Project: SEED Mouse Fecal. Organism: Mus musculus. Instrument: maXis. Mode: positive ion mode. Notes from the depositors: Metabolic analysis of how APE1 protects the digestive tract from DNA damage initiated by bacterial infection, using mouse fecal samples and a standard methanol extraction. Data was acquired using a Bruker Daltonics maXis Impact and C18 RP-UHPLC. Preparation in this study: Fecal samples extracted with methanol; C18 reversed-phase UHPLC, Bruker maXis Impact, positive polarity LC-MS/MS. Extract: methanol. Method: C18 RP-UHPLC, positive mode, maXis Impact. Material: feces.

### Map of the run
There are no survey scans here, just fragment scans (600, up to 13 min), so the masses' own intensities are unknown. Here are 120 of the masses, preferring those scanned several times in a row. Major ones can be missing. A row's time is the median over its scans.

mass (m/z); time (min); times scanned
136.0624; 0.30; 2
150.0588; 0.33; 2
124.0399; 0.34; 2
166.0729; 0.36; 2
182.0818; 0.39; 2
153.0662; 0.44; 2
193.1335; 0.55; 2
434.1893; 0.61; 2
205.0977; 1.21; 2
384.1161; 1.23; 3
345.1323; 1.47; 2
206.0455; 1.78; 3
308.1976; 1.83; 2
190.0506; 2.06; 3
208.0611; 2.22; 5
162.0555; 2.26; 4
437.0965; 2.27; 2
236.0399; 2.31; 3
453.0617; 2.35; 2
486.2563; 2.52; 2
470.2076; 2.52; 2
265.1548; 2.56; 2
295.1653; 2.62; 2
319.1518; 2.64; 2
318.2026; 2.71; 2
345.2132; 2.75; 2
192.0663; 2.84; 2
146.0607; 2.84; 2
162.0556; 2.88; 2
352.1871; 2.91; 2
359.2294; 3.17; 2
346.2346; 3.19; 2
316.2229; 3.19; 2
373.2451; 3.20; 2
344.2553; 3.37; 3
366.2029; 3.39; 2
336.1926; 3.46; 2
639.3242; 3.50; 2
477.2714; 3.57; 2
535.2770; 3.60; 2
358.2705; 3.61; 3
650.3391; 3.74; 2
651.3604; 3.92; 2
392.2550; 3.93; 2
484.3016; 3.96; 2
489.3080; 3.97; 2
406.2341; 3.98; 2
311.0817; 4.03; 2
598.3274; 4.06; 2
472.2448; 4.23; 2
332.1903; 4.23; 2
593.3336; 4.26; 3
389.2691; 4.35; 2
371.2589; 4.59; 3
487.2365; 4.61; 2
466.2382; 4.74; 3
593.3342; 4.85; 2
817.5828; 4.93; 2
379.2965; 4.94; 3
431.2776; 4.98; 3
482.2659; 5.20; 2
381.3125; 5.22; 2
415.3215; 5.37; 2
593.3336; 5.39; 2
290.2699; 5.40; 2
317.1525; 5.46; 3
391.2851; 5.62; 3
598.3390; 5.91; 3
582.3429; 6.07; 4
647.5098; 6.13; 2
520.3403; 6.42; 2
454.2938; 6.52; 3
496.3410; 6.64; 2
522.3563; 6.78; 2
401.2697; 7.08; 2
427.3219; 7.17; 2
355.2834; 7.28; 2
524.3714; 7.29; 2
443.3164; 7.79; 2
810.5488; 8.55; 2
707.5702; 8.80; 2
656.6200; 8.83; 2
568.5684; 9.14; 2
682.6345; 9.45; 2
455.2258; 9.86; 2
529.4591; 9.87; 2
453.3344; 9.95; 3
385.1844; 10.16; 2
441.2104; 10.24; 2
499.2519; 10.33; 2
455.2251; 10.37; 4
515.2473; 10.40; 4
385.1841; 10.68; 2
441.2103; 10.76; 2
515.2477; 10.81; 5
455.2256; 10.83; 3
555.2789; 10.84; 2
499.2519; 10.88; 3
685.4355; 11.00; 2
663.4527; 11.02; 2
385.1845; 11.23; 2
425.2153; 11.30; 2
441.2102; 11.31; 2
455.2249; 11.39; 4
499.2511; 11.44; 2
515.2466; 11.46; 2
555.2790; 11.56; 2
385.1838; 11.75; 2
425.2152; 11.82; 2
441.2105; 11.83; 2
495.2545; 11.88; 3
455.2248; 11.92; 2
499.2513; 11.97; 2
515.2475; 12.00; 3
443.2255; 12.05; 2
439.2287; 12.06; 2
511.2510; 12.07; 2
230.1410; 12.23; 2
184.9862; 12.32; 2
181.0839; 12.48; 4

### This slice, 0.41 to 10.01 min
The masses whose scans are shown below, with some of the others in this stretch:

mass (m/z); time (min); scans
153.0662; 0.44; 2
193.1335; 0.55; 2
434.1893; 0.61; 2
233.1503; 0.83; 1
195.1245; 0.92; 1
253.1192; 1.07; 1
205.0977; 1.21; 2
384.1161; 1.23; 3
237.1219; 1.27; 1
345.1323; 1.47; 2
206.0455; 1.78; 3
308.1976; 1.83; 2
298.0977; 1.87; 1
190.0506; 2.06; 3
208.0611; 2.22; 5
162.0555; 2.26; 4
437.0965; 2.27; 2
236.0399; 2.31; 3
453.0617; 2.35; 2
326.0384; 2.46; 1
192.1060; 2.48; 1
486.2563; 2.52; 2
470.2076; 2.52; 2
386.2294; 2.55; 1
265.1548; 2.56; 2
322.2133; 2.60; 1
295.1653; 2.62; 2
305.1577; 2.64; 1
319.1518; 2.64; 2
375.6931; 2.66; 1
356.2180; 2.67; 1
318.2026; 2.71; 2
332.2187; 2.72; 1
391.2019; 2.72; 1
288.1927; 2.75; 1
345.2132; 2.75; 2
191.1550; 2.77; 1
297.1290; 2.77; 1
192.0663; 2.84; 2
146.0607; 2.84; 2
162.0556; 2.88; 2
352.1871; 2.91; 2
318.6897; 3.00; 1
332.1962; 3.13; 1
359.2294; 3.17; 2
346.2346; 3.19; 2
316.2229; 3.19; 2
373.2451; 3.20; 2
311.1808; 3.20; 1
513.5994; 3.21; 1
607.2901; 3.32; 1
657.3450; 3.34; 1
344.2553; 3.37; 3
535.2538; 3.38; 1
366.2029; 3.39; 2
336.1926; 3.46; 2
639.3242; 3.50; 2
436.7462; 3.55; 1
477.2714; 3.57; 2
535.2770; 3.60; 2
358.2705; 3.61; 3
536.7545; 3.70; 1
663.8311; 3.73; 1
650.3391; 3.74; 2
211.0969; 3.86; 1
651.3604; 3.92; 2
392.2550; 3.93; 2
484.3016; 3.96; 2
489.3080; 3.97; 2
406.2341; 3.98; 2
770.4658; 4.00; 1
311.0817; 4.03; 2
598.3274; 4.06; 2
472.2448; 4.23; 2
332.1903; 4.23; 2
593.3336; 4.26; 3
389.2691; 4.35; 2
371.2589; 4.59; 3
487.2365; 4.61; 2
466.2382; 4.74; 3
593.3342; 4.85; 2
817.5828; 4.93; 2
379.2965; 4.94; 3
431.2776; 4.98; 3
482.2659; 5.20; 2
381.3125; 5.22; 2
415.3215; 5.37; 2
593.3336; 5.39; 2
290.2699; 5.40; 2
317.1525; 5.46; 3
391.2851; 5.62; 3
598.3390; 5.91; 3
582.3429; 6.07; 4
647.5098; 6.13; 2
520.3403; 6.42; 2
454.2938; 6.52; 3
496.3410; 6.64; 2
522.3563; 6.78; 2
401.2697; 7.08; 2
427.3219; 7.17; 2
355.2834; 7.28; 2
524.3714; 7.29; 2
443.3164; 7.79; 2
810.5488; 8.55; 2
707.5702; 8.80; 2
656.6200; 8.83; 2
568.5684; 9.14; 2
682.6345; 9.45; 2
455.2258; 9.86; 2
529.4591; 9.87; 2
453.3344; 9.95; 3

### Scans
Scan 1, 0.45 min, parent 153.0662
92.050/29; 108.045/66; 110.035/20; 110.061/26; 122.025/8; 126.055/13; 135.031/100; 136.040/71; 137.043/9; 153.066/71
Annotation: Composition C7H9N2O2+; not identified further. Likely class: Pyridines and derivatives. This scan alone may not settle the call.
Peak formulas, by exact mass: 92.050: C6H6N+; 108.045: C6H6NO+; 110.061: C6H8NO+; 126.055: C6H8NO2+; 136.040: C7H6NO2+

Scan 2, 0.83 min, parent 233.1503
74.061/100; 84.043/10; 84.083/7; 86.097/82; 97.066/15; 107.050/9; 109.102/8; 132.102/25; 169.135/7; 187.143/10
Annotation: Likely formula C10H20N2O4 ([M+H]+, ion C10H21N2O4+). Likely class: Carboxylic acids and derivatives.
Peak formulas, by exact mass: 74.061: C3H8NO+; 86.097: C5H12N+; 97.066: C6H9O+; 107.050: C7H7O+; 109.102: C8H13+; 132.102: C6H14NO2+; 169.135: C9H17N2O+

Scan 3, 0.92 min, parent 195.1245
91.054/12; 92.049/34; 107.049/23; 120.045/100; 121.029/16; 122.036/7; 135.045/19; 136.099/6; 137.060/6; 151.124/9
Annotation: Tentative formulas, best first: C9H15N4O+ 0.84. Under C9H15N4O+: fragments: 122.036 C5H4N3O+, 120.045 C7H6NO+, 107.049 C7H7O+, 92.049 C6H6N+, 91.054 C7H7+.

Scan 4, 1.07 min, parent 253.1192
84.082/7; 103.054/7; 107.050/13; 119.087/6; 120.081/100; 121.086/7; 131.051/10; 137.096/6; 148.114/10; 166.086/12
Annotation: [M+H]+ of C12H16N2O4; a weak lead is Ser-phe, NC(CO)C(=O)NC(Cc1ccccc1)C(=O)O or something close to it. Likely class: Carboxylic acids and derivatives.
Peak formulas, by exact mass: 84.082: C5H10N+; 107.050: C7H7O+; 119.087: C9H11+; 120.081: C8H10N+; 131.051: C9H7O+; 137.096: C9H13O+
Possible structures for C12H16N2O4 [M+H]+ (probability): 0.39 Ser-phe, NC(CO)C(=O)NC(Cc1ccccc1)C(=O)O; 0.03 H-Phe-Ser-OH, NC(Cc1ccccc1)C(=O)NC(CO)C(=O)O; 0.58 something else

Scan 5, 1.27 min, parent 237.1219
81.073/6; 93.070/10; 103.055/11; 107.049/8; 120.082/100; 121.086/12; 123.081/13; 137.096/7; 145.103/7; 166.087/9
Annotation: Low-mass fragments fit 93.070 C7H9+.

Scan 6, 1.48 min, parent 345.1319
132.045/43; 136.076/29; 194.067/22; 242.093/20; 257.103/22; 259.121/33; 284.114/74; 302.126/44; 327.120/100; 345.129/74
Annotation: Precursor loses HNCO to 302.126.

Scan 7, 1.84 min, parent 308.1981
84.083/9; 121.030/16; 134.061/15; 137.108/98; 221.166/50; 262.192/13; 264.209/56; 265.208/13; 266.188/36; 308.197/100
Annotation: Likely formula C16H25N3O3 ([M+H]+, ion C16H26N3O3+). Likely class: Carboxylic acids and derivatives. This scan alone may not settle the call.
Peak formulas, by exact mass: 134.061: C8H8NO+; 137.108: C8H13N2+; 221.166: C13H21N2O+; 262.192: C15H24N3O+; 264.209: C15H26N3O+; 266.188: C14H24N3O2+; 308.197: precursor

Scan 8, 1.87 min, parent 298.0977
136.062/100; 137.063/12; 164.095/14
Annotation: Likely formula C11H15N5O3S ([M+H]+, ion C11H16N5O3S+).
Peak formulas, by exact mass: 136.062: C5H6N5+; 164.095: C9H12N2O+•
Possible structures for C11H15N5O3S [M+H]+ (probability): 0.26 5'-methylthioadenosine, CSCC1OC(n2cnc3c(N)ncnc32)C(O)C1O; 0.03 CC1(n2cnc3c(N)ncnc32)OC(CO)C(O)C1S; 0.71 something else

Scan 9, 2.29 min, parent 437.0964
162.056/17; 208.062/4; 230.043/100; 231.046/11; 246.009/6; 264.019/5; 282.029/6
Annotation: Tentative composition C20H18N2NaO8+.
Peak formulas, by exact mass: 162.056: C9H8NO2+; 208.062: C10H10NO4+; 230.043: C10H9NNaO4+

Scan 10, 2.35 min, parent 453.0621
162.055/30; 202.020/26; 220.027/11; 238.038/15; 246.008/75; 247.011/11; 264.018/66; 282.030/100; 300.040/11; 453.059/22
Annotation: Tentative formulas, best first: C18H17N2O10S+ 0.29.

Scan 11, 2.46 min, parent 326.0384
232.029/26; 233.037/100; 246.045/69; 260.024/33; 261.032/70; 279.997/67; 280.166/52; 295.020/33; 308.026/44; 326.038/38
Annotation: Likely Urothion, CSc1c(C(O)CO)sc2nc3nc(N)[nH]c(=O)c3nc12 (C11H11N5O3S2, [M+H]+).
Peak formulas, by exact mass: 232.029: C9H6N5OS+; 233.037: C9H7N5OS+•; 246.045: C10H8N5OS+; 260.024: C10H6N5O2S+; 261.032: C10H7N5O2S+•; 279.997: C9H6N5O2S2+; 295.020: C10H9N5O2S2+•; 326.038: precursor
Possible structures for C11H11N5O3S2 [M+H]+ (probability): 0.77 Urothion, CSc1c(C(O)CO)sc2nc3nc(N)[nH]c(=O)c3nc12; 0.23 something else

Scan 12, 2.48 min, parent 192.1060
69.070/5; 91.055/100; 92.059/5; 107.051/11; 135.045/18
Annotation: Low-mass fragments fit 69.070 C5H9+. Tentative formulas, best first: C8H18NO2S+ 0.48.

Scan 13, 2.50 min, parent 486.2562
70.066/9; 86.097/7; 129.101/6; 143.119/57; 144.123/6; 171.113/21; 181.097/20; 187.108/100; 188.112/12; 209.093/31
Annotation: Likely formula C21H35N5O8 ([M+H]+, ion C21H36N5O8+). This scan alone may not settle the call.
Peak formulas, by exact mass: 70.066: C4H8N+; 86.097: C5H12N+; 143.119: C7H15N2O+; 171.113: C8H15N2O2+; 181.097: C7H11N5O+•; 187.108: C8H15N2O3+; 209.093: C10H13N2O3+

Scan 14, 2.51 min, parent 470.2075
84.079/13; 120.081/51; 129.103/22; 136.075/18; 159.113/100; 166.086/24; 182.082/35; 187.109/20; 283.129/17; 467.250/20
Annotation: Low-mass fragments fit 129.103 C6H13N2O+, 120.081 C8H10N+.

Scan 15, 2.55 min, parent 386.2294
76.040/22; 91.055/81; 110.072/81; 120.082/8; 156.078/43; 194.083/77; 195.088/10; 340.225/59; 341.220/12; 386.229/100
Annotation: Tentative composition C18H32N3O6+.
Peak formulas, by exact mass: 76.040: C2H6NO2+; 91.055: C7H7+; 110.072: C5H8N3+; 120.082: C8H10N+; 156.078: C6H10N3O2+; 194.083: C10H12NO3+; 340.225: C17H30N3O4+; 386.229: precursor

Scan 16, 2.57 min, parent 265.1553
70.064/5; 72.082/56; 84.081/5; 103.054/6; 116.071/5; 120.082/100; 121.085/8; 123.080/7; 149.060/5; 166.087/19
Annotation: Likely formula C14H20N2O3 ([M+H]+, ion C14H21N2O3+). Likely class: Carboxylic acids and derivatives.
Peak formulas, by exact mass: 72.082: C4H10N+; 84.081: C5H10N+; 103.054: C8H7+; 116.071: C5H10NO2+; 120.082: C8H10N+; 149.060: C9H9O2+; 166.087: C9H12NO2+
Possible structures for C14H20N2O3 [M+H]+ (probability): 0.10 Valylphenylalanine, CC(C)C(N)C(=O)NC(Cc1ccccc1)C(=O)O; 0.90 something else

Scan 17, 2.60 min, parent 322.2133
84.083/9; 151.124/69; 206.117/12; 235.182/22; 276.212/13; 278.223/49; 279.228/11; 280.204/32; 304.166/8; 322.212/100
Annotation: Composition C17H28N3O3+; not identified further. This scan alone may not settle the call.
Peak formulas, by exact mass: 151.124: C9H15N2+; 235.182: C14H23N2O+; 278.223: C16H28N3O+; 280.204: C15H26N3O2+; 322.212: precursor

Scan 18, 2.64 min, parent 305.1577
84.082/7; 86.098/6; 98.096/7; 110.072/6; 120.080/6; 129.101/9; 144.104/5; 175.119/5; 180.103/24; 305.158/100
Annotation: Low-mass fragments fit 110.072 C5H8N3+, 98.096 C6H12N+, 86.098 C5H12N+.

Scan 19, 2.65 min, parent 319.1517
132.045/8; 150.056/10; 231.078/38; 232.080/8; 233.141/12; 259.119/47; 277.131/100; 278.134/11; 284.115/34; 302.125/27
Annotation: Tentative composition C14H19N6O3+. This scan alone may not settle the call.
Peak formulas, by exact mass: 132.045: C8H6NO+; 150.056: C8H8NO2+; 231.078: C12H11N2O3+; 233.141: C12H17N4O+; 259.119: C13H15N4O2+; 277.131: C13H17N4O3+; 284.115: C14H14N5O2+; 302.125: C14H16N5O3+

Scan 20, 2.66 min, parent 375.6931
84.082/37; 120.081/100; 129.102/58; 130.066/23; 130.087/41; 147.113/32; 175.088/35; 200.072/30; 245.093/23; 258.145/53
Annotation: Low-mass fragments fit 147.113 C6H15N2O2+, 130.066 C9H8N+, 120.081 C8H10N+, 84.082 C5H10N+.

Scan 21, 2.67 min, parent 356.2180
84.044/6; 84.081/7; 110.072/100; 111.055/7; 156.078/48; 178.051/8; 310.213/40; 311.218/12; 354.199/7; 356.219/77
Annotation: Likely formula C17H29N3O5 ([M+H]+, ion C17H30N3O5+). Likely class: Carboxylic acids and derivatives. This scan alone may not settle the call.
Peak formulas, by exact mass: 84.044: C4H6NO+; 84.081: C5H10N+; 110.072: C5H8N3+; 111.055: C5H7N2O+; 156.078: C6H10N3O2+; 178.051: C9H8NO3+; 310.213: C16H28N3O3+; 356.219: precursor

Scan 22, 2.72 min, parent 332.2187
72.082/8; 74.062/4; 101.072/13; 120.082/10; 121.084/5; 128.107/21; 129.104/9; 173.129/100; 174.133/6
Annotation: Likely formula C15H29N3O5 ([M+H]+, ion C15H30N3O5+). Likely class: Carboxylic acids and derivatives.
Peak formulas, by exact mass: 72.082: C4H10N+; 101.072: C4H9N2O+; 120.082: C8H10N+; 128.107: C7H14NO+; 173.129: C8H17N2O2+
Possible structures for C15H29N3O5 [M+H]+ (probability): 0.19 Thr-Val-Ile, CCC(C)C(NC(=O)C(NC(=O)C(N)C(C)O)C(C)C)C(=O)O; 0.17 Thr-Val-Leu, CC(C)CC(NC(=O)C(NC(=O)C(N)C(C)O)C(C)C)C(=O)O; 0.64 something else

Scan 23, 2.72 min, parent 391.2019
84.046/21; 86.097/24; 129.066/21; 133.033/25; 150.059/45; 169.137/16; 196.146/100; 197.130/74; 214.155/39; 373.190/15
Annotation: [M+H]+ of C16H30N4O5S; a weak lead is Gln-Leu-Met, CSCCC(NC(=O)C(CC(C)C)NC(=O)C(N)CCC(N)=O)C(=O)O or something close to it. Likely class: Polypeptides.
Peak formulas, by exact mass: 84.046: C4H6NO+; 86.097: C5H12N+; 129.066: C5H9N2O2+; 133.033: C5H9O2S+; 150.059: C5H12NO2S+; 196.146: C10H18N3O+; 197.130: C10H17N2O2+; 214.155: C10H20N3O2+; 373.190: C16H29N4O4S+
Possible structures for C16H30N4O5S [M+H]+ (probability): 0.17 Gln-Leu-Met, CSCCC(NC(=O)C(CC(C)C)NC(=O)C(N)CCC(N)=O)C(=O)O; 0.14 Gln-Ile-Met, CCC(C)C(NC(=O)C(N)CCC(N)=O)C(=O)NC(CCSC)C(=O)O; 0.69 something else

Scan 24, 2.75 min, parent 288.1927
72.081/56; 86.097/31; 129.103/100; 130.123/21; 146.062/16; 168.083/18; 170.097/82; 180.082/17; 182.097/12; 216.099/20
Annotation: Likely formula C13H25N3O4 ([M+H]+, ion C13H26N3O4+).
Peak formulas, by exact mass: 72.081: C4H10N+; 86.097: C5H12N+; 129.103: C6H13N2O+; 130.123: C7H16NO+; 170.097: C12H12N+; 216.099: C8H14N3O4+

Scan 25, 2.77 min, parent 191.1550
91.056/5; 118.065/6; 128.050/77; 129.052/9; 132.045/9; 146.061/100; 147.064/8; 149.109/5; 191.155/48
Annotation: Composition C12H19N2+; not identified further. This scan alone may not settle the call. Some main peaks are unassigned, so the spectrum may be mixed.

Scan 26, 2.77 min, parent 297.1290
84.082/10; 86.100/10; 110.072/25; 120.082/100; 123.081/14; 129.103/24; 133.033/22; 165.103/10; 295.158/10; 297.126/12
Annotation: Tentative composition C14H21N2O3S+. Likely class: Carboxylic acids and derivatives.
Peak formulas, by exact mass: 84.082: C5H10N+; 120.082: C8H10N+; 123.081: C8H11O+; 129.103: C6H13N2O+; 133.033: C5H9O2S+; 165.103: C9H13N2O+; 297.126: precursor
Possible structures for C14H20N2O3S [M+H]+ (probability): 0.16 H-Phe-Met-OH, CSCCC(NC(=O)C(N)Cc1ccccc1)C(=O)O; 0.84 something else

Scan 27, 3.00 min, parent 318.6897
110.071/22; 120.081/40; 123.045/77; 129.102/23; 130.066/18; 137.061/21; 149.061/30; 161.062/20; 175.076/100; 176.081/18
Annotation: Unassigned.

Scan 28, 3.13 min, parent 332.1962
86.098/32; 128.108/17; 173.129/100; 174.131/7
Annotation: Low-mass fragments fit 86.098 C5H12N+. Tentative formulas, best first: C18H26N3O3+ 0.10.

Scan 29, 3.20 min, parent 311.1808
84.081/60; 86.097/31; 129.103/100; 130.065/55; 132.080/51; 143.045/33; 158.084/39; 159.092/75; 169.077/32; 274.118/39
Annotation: Low-mass fragments fit 86.097 C5H12N+, 84.081 C5H10N+.

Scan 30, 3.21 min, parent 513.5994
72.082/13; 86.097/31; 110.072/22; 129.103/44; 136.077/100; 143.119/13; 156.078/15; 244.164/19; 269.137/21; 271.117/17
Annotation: Low-mass fragments fit 143.119 C7H15N2O+, 136.077 C8H10NO+, 86.097 C5H12N+, 72.082 C4H10N+.

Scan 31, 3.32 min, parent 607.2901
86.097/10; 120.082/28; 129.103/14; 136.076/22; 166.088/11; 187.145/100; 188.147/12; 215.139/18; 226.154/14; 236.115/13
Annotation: Low-mass fragments fit 129.103 C6H13N2O+, 120.082 C8H10N+, 86.097 C5H12N+.

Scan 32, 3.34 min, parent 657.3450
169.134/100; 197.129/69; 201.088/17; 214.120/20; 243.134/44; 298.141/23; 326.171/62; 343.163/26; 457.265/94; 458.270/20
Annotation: No confident match or formula.

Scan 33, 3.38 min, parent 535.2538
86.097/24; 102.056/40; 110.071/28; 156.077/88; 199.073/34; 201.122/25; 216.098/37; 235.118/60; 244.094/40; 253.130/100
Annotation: Low-mass fragments fit 156.077 C6H10N3O2+, 110.071 C5H8N3+, 102.056 C4H8NO2+, 86.097 C5H12N+.

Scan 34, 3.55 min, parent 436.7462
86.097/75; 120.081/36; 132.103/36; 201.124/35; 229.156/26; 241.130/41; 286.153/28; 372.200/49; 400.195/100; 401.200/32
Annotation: Low-mass fragments fit 132.103 C6H14NO2+, 120.081 C8H10N+, 86.097 C5H12N+.

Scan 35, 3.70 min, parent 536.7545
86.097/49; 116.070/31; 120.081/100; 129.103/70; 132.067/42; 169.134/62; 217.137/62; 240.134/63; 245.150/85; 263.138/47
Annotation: Low-mass fragments fit 132.067 C5H10NO3+, 129.103 C6H13N2O+, 120.081 C8H10N+, 116.070 C5H10NO2+, 86.097 C5H12N+.

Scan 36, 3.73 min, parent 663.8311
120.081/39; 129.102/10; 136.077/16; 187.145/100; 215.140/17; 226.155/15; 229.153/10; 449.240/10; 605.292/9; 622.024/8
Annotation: Low-mass fragments fit 136.077 C8H10NO+, 120.081 C8H10N+.

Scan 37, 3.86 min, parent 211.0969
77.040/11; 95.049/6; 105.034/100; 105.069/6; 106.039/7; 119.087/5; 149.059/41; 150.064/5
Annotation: Likely 2-(2-Hydroxyethoxy)ethyl benzoate, O=C(OCCOCCO)c1ccccc1 (C11H14O4, [M+H]+). Likely class: Benzene and substituted derivatives.
Peak formulas, by exact mass: 77.040: C6H5+ phenyl; 95.049: C6H7O+; 105.034: C7H5O+ benzoyl; 119.087: C9H11+
Possible structures for C11H14O4 [M+H]+ (probability): 0.74 2-(2-Hydroxyethoxy)ethyl benzoate, O=C(OCCOCCO)c1ccccc1; 0.26 something else

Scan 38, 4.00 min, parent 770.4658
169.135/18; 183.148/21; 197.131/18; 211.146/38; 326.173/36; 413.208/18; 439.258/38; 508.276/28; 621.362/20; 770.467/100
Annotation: Low-mass fragments fit 169.135 C9H17N2O+.

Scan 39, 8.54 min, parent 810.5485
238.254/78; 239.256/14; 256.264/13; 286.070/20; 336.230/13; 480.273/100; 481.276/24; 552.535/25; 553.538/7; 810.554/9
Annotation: Tentatively the lipid PI-Cer 35:1;O3 (C41H80NO12P, [M+H]+).
Peak formulas, by exact mass: 238.254: C16H32N+; 256.264: C16H34NO+; 286.070: C8H17NO8P+; 336.230: C16H35NO4P+; 480.273: C22H43NO8P+; 552.535: C35H70NO3+; 810.554: precursor

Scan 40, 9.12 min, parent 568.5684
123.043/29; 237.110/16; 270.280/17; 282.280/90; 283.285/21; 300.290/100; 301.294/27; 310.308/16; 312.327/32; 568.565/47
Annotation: Tentative composition C36H74NO3+. This scan alone may not settle the call.
Peak formulas, by exact mass: 270.280: C17H36NO+; 282.280: C18H36NO+; 300.290: C18H38NO2+; 312.327: C20H42NO+; 568.565: precursor

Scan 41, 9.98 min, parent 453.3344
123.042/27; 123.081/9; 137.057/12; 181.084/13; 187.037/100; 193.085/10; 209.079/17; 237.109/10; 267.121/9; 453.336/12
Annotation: Tentative composition C28H46NaO3+.
Peak formulas, by exact mass: 123.042: C5H8NaO2+; 123.081: C8H11O+; 137.057: C6H10NaO2+; 181.084: C8H14NaO3+; 187.037: C9H8NaO3+; 193.085: C9H14NaO3+; 453.336: precursor
Possible structures for C28H46O3 [M+Na]+ (probability): 0.11 Cc1cc(O)c(C=O)c2c1OC(C)(CCCC(C)CCCC(C)CCCC(C)C)CC2; 0.06 CC(=CCC1=C(O)C(C)=C(C)C(=O)C1=O)CCCC(C)CCCC(C)CCCC(C)C; 0.05 Cc1c(O)cc2c(c1C)OC(C)(CCCC(C)CCCC(C)CCCC(C)C)CC2=O; 0.05 CC(=O)c1c(O)ccc2c1OC(C)(CCCC(C)CCCC(C)CCCC(C)C)CC2; 0.05 Cc1c(O)cc2c(c1C=O)OC(C)(CCCC(C)CCCC(C)CCCC(C)C)CC2; 0.68 something else

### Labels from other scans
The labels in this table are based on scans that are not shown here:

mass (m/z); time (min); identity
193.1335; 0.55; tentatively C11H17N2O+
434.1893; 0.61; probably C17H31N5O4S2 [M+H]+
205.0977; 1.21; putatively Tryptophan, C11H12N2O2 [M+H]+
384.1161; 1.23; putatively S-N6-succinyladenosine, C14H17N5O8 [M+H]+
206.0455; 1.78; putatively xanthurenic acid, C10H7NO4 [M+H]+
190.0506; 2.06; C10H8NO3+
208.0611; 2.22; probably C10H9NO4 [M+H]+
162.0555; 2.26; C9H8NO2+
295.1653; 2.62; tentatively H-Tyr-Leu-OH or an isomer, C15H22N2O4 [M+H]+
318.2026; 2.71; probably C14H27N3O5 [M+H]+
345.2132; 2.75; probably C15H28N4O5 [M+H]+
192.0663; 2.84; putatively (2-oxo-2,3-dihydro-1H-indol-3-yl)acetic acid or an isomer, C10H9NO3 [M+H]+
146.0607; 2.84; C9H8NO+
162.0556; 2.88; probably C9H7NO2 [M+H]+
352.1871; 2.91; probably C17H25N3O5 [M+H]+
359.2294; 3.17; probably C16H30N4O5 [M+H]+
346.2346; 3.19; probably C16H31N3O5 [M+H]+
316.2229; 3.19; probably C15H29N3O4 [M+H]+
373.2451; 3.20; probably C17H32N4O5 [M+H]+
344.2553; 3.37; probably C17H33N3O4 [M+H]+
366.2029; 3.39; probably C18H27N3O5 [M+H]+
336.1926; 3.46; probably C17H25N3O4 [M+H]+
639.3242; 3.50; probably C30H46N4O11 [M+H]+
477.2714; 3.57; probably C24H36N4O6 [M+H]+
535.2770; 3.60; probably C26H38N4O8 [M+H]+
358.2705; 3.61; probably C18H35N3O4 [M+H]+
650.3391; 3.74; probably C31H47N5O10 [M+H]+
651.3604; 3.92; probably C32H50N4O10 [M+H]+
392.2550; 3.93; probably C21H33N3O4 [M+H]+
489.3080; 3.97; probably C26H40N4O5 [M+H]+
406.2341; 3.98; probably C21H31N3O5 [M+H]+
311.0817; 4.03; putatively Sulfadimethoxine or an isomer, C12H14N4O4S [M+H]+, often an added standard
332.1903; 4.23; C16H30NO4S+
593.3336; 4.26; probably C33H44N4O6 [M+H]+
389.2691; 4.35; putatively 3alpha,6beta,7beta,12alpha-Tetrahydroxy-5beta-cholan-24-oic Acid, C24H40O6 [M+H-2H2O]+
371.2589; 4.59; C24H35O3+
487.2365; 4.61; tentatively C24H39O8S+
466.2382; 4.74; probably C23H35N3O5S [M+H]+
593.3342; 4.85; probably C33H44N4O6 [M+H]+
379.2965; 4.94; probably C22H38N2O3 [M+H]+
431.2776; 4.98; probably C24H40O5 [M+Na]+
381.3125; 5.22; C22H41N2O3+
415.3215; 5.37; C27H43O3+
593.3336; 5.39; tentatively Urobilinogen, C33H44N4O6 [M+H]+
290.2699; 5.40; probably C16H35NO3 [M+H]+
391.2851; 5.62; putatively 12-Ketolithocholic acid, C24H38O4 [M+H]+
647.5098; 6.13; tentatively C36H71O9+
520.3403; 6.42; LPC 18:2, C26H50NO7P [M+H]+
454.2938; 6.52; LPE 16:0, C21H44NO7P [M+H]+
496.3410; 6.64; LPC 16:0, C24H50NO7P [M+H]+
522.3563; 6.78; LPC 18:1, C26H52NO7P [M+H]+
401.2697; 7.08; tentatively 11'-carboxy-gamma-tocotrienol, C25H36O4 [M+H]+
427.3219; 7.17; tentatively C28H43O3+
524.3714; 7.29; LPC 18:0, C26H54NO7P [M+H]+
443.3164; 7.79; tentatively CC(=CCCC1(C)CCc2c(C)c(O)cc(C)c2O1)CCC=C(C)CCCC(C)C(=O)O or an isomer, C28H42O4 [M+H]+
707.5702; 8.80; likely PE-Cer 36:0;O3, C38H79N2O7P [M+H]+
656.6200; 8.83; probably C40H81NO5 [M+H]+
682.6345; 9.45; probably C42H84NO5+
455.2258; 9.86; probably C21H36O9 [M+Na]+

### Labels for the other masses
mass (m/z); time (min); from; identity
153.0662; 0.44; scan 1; probably C7H9N2O2+
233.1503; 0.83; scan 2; probably C10H20N2O4 [M+H]+
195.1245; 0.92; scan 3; unknown
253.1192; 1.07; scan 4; tentatively Ser-phe or an isomer, C12H16N2O4 [M+H]+
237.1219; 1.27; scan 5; unknown
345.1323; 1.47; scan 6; unknown
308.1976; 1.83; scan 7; probably C16H25N3O3 [M+H]+
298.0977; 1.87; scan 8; probably C11H15N5O3S [M+H]+
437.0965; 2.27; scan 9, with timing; probably [2M+Na]+ of the molecule that gives 208.0611 (C10H9NO4)
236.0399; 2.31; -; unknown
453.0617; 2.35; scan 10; unknown
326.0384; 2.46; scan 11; likely Urothion, C11H11N5O3S2 [M+H]+
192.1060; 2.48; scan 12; unknown
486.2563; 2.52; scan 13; probably C21H35N5O8 [M+H]+
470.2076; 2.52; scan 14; unknown
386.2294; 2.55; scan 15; tentatively C18H32N3O6+
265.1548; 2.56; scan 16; probably C14H20N2O3 [M+H]+
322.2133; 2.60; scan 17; probably C17H28N3O3+
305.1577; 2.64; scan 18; unknown
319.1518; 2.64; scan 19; tentatively C14H19N6O3+
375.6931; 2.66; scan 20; unknown
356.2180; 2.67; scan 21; probably C17H29N3O5 [M+H]+
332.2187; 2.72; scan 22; probably C15H29N3O5 [M+H]+
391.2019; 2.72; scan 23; tentatively Gln-Leu-Met or an isomer, C16H30N4O5S [M+H]+
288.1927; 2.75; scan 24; probably C13H25N3O4 [M+H]+
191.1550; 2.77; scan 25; probably C12H19N2+ (the spectrum may be mixed)
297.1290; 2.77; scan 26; tentatively C14H21N2O3S+
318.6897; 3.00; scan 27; unknown
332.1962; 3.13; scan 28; unknown
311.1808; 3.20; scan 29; unknown
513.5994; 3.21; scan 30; unknown
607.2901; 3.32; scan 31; unknown
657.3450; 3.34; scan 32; unknown
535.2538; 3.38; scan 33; unknown
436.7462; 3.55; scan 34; unknown
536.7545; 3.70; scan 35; unknown
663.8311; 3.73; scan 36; unknown
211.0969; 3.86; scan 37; likely 2-(2-Hydroxyethoxy)ethyl benzoate, C11H14O4 [M+H]+, usually a lab contaminant
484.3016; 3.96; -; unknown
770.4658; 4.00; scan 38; unknown
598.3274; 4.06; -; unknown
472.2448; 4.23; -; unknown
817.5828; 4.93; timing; probably [2M+H]+ of the molecule that gives 431.2776 (C24H40O5)
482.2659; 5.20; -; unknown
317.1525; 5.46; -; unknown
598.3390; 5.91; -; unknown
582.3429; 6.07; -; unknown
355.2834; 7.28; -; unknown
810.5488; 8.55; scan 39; tentatively PI-Cer 35:1;O3, C41H80NO12P [M+H]+
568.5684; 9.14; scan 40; tentatively C36H74NO3+
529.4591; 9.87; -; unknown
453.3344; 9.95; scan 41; tentatively C28H46NaO3+

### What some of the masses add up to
- At 2.22 min, 2 masses probably come from one molecule, C10H9NO4: 208.0611 [M+H]+ and 437.0965 [2M+Na]+.
- At 4.98 min, 2 masses probably come from one molecule, C24H40O5: 431.2776 [M+Na]+ and 817.5828 [2M+H]+.